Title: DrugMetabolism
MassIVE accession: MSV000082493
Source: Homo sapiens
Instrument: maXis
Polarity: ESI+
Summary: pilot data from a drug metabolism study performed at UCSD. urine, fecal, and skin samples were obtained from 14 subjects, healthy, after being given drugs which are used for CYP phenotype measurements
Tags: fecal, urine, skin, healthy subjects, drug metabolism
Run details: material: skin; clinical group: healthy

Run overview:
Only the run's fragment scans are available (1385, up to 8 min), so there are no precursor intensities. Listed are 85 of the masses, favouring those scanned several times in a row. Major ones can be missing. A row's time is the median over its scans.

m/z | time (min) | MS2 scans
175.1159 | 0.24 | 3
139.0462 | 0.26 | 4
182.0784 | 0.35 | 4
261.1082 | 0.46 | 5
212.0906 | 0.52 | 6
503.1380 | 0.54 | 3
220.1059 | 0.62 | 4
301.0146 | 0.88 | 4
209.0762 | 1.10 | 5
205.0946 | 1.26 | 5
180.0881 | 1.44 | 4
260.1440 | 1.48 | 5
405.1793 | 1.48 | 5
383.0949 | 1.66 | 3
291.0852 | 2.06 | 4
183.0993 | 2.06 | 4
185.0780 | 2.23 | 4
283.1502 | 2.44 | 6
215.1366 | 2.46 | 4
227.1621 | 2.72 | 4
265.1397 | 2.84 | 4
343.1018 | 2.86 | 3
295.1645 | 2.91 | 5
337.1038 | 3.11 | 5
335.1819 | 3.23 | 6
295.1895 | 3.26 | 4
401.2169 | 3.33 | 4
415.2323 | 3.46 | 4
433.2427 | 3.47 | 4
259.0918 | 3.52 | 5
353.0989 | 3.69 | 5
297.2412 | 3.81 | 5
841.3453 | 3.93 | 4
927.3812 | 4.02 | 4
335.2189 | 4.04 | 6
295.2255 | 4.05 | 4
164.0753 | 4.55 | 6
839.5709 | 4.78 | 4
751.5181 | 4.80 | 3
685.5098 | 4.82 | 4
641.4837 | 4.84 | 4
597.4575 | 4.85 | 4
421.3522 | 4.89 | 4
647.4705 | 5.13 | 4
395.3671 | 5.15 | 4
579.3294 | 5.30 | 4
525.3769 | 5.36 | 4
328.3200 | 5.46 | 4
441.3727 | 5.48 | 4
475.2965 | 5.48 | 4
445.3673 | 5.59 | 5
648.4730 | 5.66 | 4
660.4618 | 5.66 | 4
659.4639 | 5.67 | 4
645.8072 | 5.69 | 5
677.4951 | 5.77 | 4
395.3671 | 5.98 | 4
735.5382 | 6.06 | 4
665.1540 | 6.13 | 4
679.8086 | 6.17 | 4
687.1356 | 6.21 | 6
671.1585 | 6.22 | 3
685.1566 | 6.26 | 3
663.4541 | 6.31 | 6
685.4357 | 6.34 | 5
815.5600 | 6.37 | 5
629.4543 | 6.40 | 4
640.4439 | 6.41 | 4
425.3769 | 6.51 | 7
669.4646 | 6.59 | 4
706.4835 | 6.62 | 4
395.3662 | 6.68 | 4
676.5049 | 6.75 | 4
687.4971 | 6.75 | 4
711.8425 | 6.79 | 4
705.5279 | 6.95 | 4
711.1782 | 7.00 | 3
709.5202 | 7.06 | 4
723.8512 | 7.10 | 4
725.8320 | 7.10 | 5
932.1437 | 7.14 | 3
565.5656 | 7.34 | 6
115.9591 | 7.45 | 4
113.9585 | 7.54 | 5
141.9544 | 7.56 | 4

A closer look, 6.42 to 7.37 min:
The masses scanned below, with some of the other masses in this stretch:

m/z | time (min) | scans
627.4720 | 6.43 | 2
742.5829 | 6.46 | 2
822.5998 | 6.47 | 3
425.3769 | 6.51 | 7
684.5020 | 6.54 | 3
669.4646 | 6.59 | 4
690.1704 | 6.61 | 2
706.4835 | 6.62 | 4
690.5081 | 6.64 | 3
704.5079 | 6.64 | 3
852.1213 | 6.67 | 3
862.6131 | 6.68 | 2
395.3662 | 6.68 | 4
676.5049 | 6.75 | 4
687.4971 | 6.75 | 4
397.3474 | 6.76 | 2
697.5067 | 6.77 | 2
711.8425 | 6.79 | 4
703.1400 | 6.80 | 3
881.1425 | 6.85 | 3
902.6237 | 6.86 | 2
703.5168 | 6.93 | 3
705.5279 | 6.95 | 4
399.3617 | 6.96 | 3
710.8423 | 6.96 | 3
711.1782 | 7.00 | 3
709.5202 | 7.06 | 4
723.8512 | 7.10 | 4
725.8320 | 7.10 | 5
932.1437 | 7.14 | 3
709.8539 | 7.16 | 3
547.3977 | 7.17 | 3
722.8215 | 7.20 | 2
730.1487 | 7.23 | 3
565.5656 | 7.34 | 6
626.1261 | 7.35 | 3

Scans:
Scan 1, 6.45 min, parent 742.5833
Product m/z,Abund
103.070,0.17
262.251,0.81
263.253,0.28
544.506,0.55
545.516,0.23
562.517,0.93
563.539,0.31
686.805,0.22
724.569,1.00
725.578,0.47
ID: Ion C42H80NO9+, likely [M+H]+ of C42H79NO9; structure open. (p = 0.82). Likely class: Sphingolipids.
Peaks:
- 262.251 = C18H32N+
- 544.506 = C36H66NO2+
- 545.516 = C33H69O5+
- 562.517 = C36H68NO3+
- 563.539 = C37H71O3+
- 724.569 = C42H78NO8+

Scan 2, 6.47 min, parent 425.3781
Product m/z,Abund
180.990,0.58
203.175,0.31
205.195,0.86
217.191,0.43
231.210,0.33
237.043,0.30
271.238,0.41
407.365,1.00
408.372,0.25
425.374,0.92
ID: Composition C30H49O+; not identified further.

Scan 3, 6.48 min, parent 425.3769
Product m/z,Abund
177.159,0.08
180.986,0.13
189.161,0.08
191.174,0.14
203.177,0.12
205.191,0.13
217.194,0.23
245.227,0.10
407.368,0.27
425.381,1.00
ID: Composition C30H49O+; not identified further.

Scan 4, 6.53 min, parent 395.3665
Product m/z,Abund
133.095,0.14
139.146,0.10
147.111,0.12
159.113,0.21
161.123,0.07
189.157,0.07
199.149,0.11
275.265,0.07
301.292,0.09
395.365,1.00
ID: Best ion formula, uncertain: C29H47+. A better scan would help confirm this.

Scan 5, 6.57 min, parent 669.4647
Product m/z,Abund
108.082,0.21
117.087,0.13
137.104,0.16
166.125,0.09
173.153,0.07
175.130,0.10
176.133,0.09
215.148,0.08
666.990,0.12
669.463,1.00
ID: Fragments with one fitting formula: 108.082 C7H10N+.

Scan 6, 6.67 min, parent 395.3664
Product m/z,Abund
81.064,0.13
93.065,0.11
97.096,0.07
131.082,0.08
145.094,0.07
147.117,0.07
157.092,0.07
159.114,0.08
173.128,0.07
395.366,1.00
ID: Best ion formula, uncertain: C29H47+. A better scan would help confirm this.

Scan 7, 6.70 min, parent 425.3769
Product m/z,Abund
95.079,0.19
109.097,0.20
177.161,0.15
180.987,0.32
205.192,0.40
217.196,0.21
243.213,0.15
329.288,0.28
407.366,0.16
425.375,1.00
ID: Composition C30H49O+; not identified further.

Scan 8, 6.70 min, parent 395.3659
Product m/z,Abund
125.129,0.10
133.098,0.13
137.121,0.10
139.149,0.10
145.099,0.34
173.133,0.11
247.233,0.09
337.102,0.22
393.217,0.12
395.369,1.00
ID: Best ion formula, uncertain: C29H47+. A better scan would help confirm this.

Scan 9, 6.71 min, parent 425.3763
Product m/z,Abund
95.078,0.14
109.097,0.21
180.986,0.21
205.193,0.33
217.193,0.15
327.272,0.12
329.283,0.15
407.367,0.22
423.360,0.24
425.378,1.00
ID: Composition C30H49O+; not identified further.

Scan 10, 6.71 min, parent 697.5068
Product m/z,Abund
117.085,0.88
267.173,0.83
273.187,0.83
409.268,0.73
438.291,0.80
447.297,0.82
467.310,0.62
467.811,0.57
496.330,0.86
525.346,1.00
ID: No confident match or formula.

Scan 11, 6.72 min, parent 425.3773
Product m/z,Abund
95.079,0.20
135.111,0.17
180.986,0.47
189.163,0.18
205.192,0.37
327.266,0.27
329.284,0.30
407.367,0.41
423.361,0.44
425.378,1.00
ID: Composition C30H49O+; not identified further.

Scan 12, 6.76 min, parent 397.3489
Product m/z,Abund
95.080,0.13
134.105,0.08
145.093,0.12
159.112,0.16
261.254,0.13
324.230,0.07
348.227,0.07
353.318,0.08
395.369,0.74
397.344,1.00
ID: Best ion formula, uncertain: C28H45O+. A better scan would help confirm this. Some main peaks are unassigned, so the spectrum may be mixed.

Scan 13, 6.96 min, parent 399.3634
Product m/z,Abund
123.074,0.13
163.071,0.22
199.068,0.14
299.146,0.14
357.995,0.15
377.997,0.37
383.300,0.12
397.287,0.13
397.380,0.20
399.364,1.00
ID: Best ion formula, uncertain: C28H47O+. A better scan would help confirm this.

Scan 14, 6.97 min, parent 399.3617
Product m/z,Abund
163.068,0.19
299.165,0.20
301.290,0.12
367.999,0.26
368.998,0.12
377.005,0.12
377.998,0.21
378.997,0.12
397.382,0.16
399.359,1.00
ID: Best ion formula, uncertain: C28H47O+. A better scan would help confirm this.

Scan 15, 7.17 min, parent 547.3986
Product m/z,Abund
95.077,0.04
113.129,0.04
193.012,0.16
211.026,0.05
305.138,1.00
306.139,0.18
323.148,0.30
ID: Ion C33H55O6+, likely [M+H]+ of C33H54O6; structure open. (p = 0.94).
Peaks:
- 193.012 = C9H5O5+
- 305.138 = C17H21O5+
- 323.148 = C17H23O6+

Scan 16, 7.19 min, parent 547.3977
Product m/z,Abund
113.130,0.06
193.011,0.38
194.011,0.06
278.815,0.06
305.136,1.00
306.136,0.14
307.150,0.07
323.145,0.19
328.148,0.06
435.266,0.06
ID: [M+H]+ of C33H54O6; a weak lead is Tris(2-ethylhexyl)trimellitate, CCCCC(CC)COC(=O)c1ccc(C(=O)OCC(CC)CCCC)c(C(=O)OCC(CC)CCCC)c1 or something close to it. A better scan would help confirm this. (p = 0.54).
Ranked candidates for C33H54O6 [M+H]+:
- Tris(2-ethylhexyl)trimellitate, CCCCC(CC)COC(=O)c1ccc(C(=O)OCC(CC)CCCC)c(C(=O)OCC(CC)CCCC)c1 (0.35)
- trioctyl benzene-1,2,4-tricarboxylate, CCCCCCCCOC(=O)c1ccc(C(=O)OCCCCCCCC)c(C(=O)OCCCCCCCC)c1 (0.16)
- tris(2-methylheptyl) benzene-1,2,4-tricarboxylate, CCCCCC(C)COC(=O)c1ccc(C(=O)OCC(C)CCCCC)c(C(=O)OCC(C)CCCCC)c1 (0.09)
- CCCCCC(C)COC(=O)c1ccc(C(=O)OCCC(C)CCCC)c(C(=O)OCCCCC(C)CC)c1 (0.03)
- something else (0.37)
Peaks:
- 193.011 = C9H5O5+
- 305.136 = C17H21O5+
- 307.150 = C17H23O5+
- 323.145 = C17H23O6+

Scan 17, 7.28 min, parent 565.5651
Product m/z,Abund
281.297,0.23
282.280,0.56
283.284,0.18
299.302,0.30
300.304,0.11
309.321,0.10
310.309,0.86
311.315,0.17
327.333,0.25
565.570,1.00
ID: [M+H]+ of C36H72N2O2; a weak lead is N-[2-(hexadecanoylamino)ethyl]octadecanamide, CCCCCCCCCCCCCCCCCC(=O)NCCNC(=O)CCCCCCCCCCCCCCC or something close to it. (p = 0.70).
Peaks:
- 281.297 = C18H37N2+
- 282.280 = C18H36NO+
- 299.302 = C18H39N2O+
- 310.309 = C20H40NO+
- 327.333 = C20H43N2O+
- 565.570 = C36H73N2O2+ (precursor)

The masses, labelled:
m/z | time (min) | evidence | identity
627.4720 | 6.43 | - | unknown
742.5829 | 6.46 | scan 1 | probably C42H79NO9 [M+H]+
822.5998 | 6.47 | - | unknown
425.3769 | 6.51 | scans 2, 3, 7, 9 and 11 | probably C30H49O+
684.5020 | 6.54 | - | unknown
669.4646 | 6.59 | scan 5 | unknown
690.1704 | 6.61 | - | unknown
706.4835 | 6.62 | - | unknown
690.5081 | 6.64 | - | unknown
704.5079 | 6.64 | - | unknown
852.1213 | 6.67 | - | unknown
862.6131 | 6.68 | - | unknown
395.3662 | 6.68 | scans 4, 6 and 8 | tentatively C29H47+
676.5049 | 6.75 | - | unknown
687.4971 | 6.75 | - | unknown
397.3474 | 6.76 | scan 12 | tentatively C28H45O+ (the spectrum may be mixed)
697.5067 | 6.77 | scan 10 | unknown
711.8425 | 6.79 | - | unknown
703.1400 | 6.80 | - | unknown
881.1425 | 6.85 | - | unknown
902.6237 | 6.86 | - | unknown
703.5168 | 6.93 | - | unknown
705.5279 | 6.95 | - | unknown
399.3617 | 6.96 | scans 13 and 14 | tentatively C28H47O+
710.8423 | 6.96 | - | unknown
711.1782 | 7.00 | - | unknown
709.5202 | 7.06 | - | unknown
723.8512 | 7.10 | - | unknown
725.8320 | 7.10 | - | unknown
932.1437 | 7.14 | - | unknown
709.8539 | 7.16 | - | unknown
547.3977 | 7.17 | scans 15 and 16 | tentatively Tris(2-ethylhexyl)trimellitate or an isomer, C33H54O6 [M+H]+, usually a lab contaminant
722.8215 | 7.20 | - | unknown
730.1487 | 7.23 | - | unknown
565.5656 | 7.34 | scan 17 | tentatively N-[2-(hexadecanoylamino)ethyl]octadecanamide or an isomer, C36H72N2O2 [M+H]+, usually a lab contaminant
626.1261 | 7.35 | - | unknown